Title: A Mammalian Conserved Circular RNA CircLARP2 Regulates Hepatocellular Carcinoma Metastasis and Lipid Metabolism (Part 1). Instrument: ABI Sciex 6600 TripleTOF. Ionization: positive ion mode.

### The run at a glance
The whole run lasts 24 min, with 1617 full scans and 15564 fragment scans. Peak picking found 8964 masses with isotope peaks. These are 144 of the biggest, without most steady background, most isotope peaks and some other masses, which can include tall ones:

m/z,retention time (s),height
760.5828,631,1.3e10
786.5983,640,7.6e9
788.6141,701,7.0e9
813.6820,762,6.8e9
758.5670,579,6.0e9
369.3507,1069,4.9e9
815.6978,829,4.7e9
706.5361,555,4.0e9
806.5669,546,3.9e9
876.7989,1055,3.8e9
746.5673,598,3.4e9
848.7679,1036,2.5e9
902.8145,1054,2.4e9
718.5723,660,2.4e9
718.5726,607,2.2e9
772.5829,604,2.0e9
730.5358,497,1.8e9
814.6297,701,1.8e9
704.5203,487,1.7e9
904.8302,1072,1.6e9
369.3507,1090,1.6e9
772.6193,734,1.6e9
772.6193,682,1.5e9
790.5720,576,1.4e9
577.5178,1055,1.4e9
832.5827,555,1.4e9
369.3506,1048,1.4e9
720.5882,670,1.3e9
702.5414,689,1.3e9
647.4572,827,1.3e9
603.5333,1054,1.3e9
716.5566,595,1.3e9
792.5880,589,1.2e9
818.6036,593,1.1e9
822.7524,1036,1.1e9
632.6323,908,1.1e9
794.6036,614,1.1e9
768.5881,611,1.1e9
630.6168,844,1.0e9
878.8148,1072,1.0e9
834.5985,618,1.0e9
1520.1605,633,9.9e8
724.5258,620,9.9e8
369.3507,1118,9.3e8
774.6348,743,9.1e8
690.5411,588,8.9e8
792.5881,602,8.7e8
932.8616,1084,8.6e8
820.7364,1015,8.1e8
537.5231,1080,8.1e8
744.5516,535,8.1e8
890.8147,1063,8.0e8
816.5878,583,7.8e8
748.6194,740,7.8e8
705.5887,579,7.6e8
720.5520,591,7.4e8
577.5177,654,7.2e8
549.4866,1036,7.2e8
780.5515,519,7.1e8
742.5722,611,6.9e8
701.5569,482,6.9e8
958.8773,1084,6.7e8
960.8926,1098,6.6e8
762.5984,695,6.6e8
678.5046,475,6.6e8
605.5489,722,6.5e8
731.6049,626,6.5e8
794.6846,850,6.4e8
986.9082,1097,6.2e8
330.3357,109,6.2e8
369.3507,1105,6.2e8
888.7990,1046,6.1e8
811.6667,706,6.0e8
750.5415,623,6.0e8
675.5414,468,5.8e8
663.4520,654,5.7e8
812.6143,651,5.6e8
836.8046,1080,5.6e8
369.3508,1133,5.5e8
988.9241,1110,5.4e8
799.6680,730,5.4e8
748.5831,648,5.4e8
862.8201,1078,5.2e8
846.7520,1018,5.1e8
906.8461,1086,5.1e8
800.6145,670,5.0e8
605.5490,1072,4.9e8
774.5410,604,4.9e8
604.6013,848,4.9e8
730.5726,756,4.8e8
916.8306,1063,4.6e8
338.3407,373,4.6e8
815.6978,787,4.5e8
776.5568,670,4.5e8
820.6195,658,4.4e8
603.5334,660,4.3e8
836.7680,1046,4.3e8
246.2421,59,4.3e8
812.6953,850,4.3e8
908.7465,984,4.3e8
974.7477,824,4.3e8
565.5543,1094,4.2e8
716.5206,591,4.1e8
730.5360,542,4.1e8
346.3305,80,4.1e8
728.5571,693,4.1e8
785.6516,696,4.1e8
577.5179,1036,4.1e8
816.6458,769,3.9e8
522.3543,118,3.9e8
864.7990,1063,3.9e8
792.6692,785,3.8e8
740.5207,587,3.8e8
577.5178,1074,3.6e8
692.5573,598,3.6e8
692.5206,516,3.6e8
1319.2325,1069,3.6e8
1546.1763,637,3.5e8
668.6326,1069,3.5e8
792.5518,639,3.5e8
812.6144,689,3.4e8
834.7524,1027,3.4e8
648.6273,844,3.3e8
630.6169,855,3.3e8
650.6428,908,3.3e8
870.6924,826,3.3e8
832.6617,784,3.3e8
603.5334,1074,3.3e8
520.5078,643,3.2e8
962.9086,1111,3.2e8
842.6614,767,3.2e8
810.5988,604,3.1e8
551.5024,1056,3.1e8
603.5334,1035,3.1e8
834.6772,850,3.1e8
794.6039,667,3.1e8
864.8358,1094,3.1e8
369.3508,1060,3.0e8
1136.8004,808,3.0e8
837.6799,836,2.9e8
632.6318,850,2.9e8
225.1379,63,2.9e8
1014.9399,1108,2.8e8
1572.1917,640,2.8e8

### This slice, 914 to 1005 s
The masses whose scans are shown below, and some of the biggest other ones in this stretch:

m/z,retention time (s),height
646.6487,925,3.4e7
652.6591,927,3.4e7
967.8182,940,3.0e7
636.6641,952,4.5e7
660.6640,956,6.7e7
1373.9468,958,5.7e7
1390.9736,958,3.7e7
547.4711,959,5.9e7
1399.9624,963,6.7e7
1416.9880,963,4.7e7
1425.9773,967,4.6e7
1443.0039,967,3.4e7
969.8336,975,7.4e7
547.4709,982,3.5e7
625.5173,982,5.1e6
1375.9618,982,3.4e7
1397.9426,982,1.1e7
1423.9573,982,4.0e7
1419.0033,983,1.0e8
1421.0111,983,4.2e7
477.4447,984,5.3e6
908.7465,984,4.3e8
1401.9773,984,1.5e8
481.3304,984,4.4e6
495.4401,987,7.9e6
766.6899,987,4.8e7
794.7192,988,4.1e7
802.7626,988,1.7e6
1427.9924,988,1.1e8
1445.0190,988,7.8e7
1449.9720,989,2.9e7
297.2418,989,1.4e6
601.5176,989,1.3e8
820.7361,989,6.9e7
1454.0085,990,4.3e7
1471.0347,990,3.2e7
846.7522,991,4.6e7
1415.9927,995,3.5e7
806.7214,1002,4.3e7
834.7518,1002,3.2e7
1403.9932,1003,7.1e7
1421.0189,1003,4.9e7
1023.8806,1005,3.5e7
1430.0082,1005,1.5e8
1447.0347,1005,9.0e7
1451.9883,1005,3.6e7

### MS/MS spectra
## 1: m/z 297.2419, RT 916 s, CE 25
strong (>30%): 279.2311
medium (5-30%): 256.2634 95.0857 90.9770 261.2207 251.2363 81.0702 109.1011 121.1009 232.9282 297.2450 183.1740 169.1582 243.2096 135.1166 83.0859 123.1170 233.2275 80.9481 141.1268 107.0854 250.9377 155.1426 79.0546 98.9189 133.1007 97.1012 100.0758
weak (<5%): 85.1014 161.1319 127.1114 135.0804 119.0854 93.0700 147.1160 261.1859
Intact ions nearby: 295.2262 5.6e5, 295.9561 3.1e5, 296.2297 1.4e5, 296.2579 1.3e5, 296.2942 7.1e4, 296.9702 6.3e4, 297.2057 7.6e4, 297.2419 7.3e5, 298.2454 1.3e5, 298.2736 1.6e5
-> Composition C18H33O3+; not identified further.
Assigned peaks: 297.2450 = C18H33O3+ precursor | 279.2311 = C18H31O2+ | 261.2207 = C18H29O+ | 251.2363 = C17H31O+ | 233.2275 = C17H29+ | 183.1740 = C12H23O+ | 169.1582 = C11H21O+ | 161.1319 = C12H17+ | 155.1426 = C10H19O+ | 147.1160 = C11H15+ | 141.1268 = C9H17O+ | 135.1166 = C10H15+ | 135.0804 = C9H11O+ | 133.1007 = C10H13+ | 127.1114 = C8H15O+ | 123.1170 = C9H15+ | 121.1009 = C9H13+ | 119.0854 = C9H11+ | 109.1011 = C8H13+ | 107.0854 = C8H11+ | 97.1012 = C7H13+ | 95.0857 = C7H11+ | 93.0700 = C7H9+ | 85.1014 = C6H13+ | 83.0859 = C6H11+ | 81.0702 = C6H9+ | 79.0546 = C6H7+

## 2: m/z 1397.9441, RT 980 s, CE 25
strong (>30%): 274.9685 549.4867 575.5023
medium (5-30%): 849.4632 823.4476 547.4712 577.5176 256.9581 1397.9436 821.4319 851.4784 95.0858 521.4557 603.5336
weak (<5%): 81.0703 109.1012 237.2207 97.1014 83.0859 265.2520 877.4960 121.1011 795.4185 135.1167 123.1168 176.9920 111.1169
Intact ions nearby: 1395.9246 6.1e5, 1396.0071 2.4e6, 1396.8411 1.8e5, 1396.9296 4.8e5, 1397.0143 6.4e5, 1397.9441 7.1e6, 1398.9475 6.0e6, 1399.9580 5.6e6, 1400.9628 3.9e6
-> Tentatively the lipid CL 66:3 (C75H140O17P2, [M+Na]+). Some main peaks are unassigned, so the spectrum may be mixed.

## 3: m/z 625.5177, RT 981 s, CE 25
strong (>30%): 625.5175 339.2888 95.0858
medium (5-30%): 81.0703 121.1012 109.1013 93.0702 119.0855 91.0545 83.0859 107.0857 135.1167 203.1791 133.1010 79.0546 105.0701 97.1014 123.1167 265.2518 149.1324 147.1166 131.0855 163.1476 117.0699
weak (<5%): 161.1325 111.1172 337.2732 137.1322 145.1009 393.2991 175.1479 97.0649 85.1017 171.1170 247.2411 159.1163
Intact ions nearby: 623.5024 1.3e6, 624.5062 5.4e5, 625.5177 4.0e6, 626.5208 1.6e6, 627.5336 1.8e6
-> Ion C41H69O4+, likely [M+H-H2O]+ of C41H70O5; structure open. Likely class: Glycerolipids.
Assigned peaks: 625.5175 = C41H69O4+ precursor | 393.2991 = C24H41O4+ | 339.2888 = C21H39O3+ | 337.2732 = C21H37O3+ | 203.1791 = C15H23+ | 175.1479 = C13H19+ | 171.1170 = C13H15+ | 163.1476 = C12H19+ | 161.1325 = C12H17+ | 159.1163 = C12H15+ | 149.1324 = C11H17+ | 147.1166 = C11H15+ | 145.1009 = C11H13+ | 137.1322 = C10H17+ | 135.1167 = C10H15+ | 133.1010 = C10H13+ | 131.0855 = C10H11+ | 123.1167 = C9H15+ | 121.1012 = C9H13+ | 119.0855 = C9H11+ | 117.0699 = C9H9+ | 111.1172 = C8H15+ | 109.1013 = C8H13+ | 107.0857 = C8H11+ | 105.0701 = C8H9+ | 97.1014 = C7H13+ | 97.0649 = C6H9O+ | 95.0858 = C7H11+ | 93.0702 = C7H9+ | 91.0545 = C7H7+ | 85.1017 = C6H13+ | 83.0859 = C6H11+ | 81.0703 = C6H9+ | 79.0546 = C6H7+

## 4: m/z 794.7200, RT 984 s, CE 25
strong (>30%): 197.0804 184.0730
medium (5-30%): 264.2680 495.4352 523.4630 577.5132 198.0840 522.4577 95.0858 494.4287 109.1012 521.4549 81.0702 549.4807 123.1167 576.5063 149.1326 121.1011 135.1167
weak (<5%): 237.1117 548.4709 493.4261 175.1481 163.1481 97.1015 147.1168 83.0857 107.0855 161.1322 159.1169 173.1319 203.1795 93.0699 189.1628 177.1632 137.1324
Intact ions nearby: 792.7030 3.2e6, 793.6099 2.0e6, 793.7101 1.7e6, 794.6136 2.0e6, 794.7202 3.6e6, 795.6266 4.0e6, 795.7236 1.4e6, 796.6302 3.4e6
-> Low-mass fragments fit 149.1326 C11H17+, 135.1167 C10H15+, 123.1167 C9H15+, 121.1011 C9H13+, 109.1012 C8H13+, 95.0858 C7H11+, 81.0702 C6H9+. No confident formula. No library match.

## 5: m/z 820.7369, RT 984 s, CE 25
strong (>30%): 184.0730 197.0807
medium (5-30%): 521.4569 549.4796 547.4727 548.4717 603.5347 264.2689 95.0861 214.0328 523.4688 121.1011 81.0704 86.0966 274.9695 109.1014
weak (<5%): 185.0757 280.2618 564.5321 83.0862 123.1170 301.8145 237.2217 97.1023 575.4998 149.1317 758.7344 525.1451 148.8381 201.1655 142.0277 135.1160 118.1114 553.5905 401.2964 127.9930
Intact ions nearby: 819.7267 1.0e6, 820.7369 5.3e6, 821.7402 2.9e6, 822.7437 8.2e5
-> Lipid: TG 48:2 (C51H94O6, [M+NH4]+).
Assigned peaks: 603.5347 = C39H71O4+ | 547.4727 = C35H63O4+ | 521.4569 = C33H61O4+ | 264.2689 = C18H34N+ | 197.0807 = C10H13O4+ | 121.1011 = C9H13+ | 109.1014 = C8H13+ | 95.0861 = C7H11+ | 83.0862 = C6H11+ | 81.0704 = C6H9+

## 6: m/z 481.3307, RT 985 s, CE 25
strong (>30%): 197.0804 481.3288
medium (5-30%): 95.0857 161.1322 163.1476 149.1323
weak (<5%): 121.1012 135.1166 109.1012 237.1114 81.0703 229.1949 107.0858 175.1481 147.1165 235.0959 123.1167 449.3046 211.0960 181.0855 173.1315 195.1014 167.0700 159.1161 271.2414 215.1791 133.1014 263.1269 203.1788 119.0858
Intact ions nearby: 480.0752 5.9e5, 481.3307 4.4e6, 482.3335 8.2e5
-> Candidate ion formulas, none certain: C31H45O4+ 0.78. Top candidate: [M+H]+ of C31H44O4. Under C31H45O4+: fragments: 237.1114 C13H17O4+, 229.1949 C17H25+, 197.0804 C10H13O4+, 163.1476 C12H19+, 161.1322 C12H17+, 149.1323 C11H17+, 135.1166 C10H15+, 121.1012 C9H13+, 109.1012 C8H13+, 107.0858 C8H11+, 95.0857 C7H11+, 81.0703 C6H9+. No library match.

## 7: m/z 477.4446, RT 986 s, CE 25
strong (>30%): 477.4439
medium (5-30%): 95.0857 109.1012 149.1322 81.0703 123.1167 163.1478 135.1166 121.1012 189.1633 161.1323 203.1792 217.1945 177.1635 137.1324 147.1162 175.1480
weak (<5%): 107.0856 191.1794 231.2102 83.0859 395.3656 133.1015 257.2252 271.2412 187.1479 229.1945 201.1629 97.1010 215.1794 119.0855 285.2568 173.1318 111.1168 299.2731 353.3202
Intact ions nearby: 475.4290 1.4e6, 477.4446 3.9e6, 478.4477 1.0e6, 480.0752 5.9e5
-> Candidate ion formulas, none certain: C35H57+ 0.88. Under C35H57+: fragment formulas: 353.3202 C26H41+, 299.2731 C22H35+, 231.2102 C17H27+, 229.1945 C17H25+, 217.1945 C16H25+, 215.1794 C16H23+, 203.1792 C15H23+, 191.1794 C14H23+, 189.1633 C14H21+, 187.1479 C14H19+, 177.1635 C13H21+, 175.1480 C13H19+, 173.1318 C13H17+, 163.1478 C12H19+, 161.1323 C12H17+, 149.1322 C11H17+, 147.1162 C11H15+, 137.1324 C10H17+, 135.1166 C10H15+, 133.1015 C10H13+, 123.1167 C9H15+, 121.1012 C9H13+, 119.0855 C9H11+, 111.1168 C8H15+, 109.1012 C8H13+, 107.0856 C8H11+, 97.1010 C7H13+, 95.0857 C7H11+, 83.0859 C6H11+, 81.0703 C6H9+. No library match.

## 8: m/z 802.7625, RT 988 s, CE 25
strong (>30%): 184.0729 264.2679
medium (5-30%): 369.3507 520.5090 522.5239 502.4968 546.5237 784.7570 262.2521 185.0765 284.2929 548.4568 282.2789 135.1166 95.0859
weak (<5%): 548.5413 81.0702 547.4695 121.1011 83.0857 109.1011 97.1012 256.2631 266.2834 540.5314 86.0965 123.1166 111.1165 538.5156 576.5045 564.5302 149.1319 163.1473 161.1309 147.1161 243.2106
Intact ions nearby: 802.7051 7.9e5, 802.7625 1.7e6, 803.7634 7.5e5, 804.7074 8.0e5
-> Low-mass fragments fit 135.1166 C10H15+, 95.0859 C7H11+. No confident formula. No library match.

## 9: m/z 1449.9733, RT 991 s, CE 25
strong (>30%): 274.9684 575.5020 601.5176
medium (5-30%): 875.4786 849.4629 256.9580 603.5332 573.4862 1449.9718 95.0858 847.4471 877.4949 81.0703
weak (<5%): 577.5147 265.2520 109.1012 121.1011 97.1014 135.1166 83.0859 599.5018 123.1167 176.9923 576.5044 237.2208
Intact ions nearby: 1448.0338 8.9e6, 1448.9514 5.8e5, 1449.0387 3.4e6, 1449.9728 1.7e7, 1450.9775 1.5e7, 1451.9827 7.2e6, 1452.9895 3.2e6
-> Ion formula probably C79H144NaO17P2+. Some main peaks are unassigned, so the spectrum may be mixed.

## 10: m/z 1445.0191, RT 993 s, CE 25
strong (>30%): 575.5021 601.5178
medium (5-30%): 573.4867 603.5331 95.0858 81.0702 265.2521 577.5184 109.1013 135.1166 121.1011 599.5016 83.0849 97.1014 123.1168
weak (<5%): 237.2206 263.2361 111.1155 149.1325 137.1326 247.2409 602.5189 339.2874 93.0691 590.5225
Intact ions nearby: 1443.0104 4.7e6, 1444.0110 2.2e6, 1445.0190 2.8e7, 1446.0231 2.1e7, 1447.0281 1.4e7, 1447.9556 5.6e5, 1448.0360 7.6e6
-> Appears at about the same time as scan 9, and the two masses fit one molecule, C79H144O17P2, as [M+Na]+ there and [M+NH4]+ here. The ion is then C79H148NO17P2+.

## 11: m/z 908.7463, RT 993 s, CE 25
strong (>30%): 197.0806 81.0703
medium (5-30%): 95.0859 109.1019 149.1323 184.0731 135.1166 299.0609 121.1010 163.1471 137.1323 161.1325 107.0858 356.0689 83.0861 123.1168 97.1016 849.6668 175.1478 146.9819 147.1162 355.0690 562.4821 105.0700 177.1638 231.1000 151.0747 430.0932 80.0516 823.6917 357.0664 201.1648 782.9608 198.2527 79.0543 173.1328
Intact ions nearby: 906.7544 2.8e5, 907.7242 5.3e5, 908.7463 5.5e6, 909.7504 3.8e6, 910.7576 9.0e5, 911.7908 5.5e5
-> Low-mass fragments fit 173.1328 C13H17+, 161.1325 C12H17+, 149.1323 C11H17+, 137.1323 C10H17+, 135.1166 C10H15+, 123.1168 C9H15+, 121.1010 C9H13+, 107.0858 C8H11+, 105.0700 C8H9+, 97.1016 C7H13+, 95.0859 C7H11+, 83.0861 C6H11+, 81.0703 C6H9+, 79.0543 C6H7+. No confident formula. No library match.

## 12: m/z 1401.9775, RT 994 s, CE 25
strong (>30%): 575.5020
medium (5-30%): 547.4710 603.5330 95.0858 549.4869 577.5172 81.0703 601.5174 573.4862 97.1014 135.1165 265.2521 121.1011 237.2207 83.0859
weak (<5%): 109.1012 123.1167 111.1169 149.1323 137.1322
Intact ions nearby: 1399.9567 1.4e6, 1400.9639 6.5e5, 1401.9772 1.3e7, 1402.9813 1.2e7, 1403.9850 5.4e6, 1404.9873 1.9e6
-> Ion formula probably C77H143O17P2+. Some main peaks are unassigned, so the spectrum may be mixed.

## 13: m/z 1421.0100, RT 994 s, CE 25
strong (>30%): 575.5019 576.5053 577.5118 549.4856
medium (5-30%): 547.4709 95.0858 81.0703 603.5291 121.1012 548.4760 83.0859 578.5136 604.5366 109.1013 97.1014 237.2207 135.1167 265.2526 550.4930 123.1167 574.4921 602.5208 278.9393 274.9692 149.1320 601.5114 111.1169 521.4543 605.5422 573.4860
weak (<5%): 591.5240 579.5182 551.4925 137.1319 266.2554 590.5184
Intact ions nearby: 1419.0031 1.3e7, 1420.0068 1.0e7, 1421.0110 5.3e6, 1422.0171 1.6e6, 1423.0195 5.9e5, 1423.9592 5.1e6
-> Composition C77H146NO17P2+; not identified further. What was isolated is the M+2 isotope of that ion.

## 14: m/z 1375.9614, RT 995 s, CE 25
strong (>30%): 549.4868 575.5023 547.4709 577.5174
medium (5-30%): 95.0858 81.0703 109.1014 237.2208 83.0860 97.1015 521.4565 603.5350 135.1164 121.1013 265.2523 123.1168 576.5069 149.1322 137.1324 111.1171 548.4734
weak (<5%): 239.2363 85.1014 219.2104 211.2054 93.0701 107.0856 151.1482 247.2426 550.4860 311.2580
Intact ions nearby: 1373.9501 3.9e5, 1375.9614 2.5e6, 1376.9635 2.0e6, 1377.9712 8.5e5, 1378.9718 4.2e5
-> This mass peaks at the same time as that of scan 2, and the two masses fit one molecule, C75H140O17P2, as [M+Na]+ there and [M+H]+ here. So this ion is probably C75H141O17P2+.

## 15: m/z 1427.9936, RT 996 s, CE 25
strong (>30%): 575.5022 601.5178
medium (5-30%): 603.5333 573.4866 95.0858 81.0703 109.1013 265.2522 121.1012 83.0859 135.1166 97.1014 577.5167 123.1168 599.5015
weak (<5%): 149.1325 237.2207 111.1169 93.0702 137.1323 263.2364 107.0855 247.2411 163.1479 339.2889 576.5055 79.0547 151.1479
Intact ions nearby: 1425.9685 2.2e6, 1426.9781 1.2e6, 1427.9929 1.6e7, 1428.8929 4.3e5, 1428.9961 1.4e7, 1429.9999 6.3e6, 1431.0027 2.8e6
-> Appears at about the same time as scan 9, and the two masses fit one molecule, C79H144O17P2, as [M+Na]+ there and [M+H]+ here. That would make the ion C79H145O17P2+.

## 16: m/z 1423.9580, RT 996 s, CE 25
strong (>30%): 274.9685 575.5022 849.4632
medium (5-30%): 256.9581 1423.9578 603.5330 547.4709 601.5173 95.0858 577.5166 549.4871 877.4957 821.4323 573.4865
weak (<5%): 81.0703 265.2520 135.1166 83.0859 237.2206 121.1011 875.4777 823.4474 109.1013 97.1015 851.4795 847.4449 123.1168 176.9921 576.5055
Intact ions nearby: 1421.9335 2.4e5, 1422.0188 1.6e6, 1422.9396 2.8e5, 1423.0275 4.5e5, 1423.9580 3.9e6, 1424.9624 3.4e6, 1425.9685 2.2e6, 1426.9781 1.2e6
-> Comes out with scan 12, and together they fit one molecule, C77H142O17P2, as [M+H]+ there and [M+Na]+ here. Tentatively the lipid CL 68:4 (C77H142O17P2, [M+Na]+). Some main peaks are unassigned, so the spectrum may be mixed.

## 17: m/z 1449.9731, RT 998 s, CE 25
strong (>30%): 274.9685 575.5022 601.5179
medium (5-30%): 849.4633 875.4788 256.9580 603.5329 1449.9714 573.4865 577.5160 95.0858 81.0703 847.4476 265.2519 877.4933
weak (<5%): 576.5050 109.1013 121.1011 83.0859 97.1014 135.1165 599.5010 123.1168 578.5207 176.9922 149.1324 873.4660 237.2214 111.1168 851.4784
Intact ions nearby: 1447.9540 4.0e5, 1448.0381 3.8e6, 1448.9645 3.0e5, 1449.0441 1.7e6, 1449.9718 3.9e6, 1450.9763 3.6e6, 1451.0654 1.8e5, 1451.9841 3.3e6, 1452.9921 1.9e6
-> Ion formula probably C79H144NaO17P2+. Some main peaks are unassigned, so the spectrum may be mixed.

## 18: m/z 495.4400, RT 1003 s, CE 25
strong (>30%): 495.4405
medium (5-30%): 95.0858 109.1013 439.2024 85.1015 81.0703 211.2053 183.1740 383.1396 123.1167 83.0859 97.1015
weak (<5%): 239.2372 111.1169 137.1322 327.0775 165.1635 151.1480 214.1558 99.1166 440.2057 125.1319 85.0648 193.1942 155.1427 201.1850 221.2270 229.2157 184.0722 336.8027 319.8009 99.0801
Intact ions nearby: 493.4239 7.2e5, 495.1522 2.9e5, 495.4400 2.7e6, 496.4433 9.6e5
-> Ion formula probably C31H59O4+. A better scan would help confirm this.
Assigned peaks: 495.4405 = C31H59O4+ precursor | 239.2372 = C16H31O+ | 211.2053 = C14H27O+ | 183.1740 = C12H23O+ | 165.1635 = C12H21+ | 151.1480 = C11H19+ | 137.1322 = C10H17+ | 123.1167 = C9H15+ | 111.1169 = C8H15+ | 109.1013 = C8H13+ | 99.1166 = C7H15+ | 97.1015 = C7H13+ | 95.0858 = C7H11+ | 85.1015 = C6H13+ | 83.0859 = C6H11+ | 81.0703 = C6H9+

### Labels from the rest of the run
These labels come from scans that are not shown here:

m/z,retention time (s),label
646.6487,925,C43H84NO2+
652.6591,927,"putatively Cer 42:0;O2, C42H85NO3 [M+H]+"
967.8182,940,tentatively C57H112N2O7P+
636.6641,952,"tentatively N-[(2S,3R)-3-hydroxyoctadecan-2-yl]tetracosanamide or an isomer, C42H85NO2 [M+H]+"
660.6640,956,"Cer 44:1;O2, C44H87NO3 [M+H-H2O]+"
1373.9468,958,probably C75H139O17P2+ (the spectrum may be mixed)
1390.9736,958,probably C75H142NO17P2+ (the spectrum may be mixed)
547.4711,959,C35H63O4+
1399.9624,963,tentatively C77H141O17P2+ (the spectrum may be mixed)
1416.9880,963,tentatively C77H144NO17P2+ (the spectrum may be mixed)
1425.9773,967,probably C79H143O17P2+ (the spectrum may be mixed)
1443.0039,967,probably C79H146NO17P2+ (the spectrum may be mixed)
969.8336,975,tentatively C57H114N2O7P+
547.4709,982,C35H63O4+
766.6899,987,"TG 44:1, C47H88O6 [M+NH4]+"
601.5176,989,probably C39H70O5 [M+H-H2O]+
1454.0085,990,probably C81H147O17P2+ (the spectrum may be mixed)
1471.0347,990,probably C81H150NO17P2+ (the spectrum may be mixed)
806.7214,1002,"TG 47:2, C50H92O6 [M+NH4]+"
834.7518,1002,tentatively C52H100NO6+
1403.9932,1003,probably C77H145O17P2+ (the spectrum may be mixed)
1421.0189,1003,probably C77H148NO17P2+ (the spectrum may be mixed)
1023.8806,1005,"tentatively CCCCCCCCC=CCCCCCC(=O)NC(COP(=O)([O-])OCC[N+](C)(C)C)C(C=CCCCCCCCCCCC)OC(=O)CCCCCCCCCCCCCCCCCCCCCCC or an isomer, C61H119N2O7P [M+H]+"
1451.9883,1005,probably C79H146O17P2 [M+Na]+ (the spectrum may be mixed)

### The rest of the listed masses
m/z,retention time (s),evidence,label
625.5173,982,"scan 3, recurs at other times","probably C41H70O5 [M+H-H2O]+ (perhaps background, or a peak's tail)"
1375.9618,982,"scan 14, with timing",probably [M+H]+ of the molecule that gives 1397.9426 (tentatively CL 66:3)
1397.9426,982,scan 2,"tentatively CL 66:3, C75H140O17P2 [M+Na]+ (the spectrum may be mixed)"
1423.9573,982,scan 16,"tentatively CL 68:4, C77H142O17P2 [M+Na]+ (the spectrum may be mixed)"
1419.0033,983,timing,probably [M+NH4]+ of the molecule that gives 1423.9573 (tentatively CL 68:4)
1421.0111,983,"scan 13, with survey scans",probably an isotope peak of 1419.0033
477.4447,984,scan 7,unknown
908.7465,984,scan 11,unknown
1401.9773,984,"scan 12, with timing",probably [M+H]+ of the molecule that gives 1423.9573 (tentatively CL 68:4)
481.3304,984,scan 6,unknown
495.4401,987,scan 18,tentatively C31H59O4+
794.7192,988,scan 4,unknown
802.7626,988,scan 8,unknown
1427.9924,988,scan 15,"probably C79H145O17P2+ (the spectrum may be mixed), which with 1449.9720 and 1445.0190 fits [M+H]+ of C79H144O17P2"
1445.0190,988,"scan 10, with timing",probably [M+NH4]+ of the molecule that gives 1427.9924 (C79H144O17P2)
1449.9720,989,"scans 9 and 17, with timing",probably [M+Na]+ of the molecule that gives 1427.9924 (C79H144O17P2)
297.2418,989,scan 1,C18H33O3+
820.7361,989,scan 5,"TG 48:2, C51H94O6 [M+NH4]+"
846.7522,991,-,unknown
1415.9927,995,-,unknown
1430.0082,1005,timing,probably [M+H]+ of the molecule that gives 1451.9883 (C79H146O17P2)
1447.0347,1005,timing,probably [M+NH4]+ of the molecule that gives 1451.9883 (C79H146O17P2)

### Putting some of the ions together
- At 982 s, 3 masses probably come from one molecule, tentatively CL 68:4 (C77H142O17P2): 1423.9573 [M+Na]+, 1401.9773 [M+H]+ and 1419.0033 [M+NH4]+.
- At 982 s, 2 masses probably come from one molecule, tentatively CL 66:3 (C75H140O17P2): 1397.9426 [M+Na]+ and 1375.9618 [M+H]+.
- At 988 s, 3 masses probably come from one molecule, C79H144O17P2: 1427.9924 [M+H]+, 1449.9720 [M+Na]+ and 1445.0190 [M+NH4]+.
- At 1005 s, 3 masses probably come from one molecule, C79H146O17P2: 1451.9883 [M+Na]+, 1430.0082 [M+H]+ and 1447.0347 [M+NH4]+.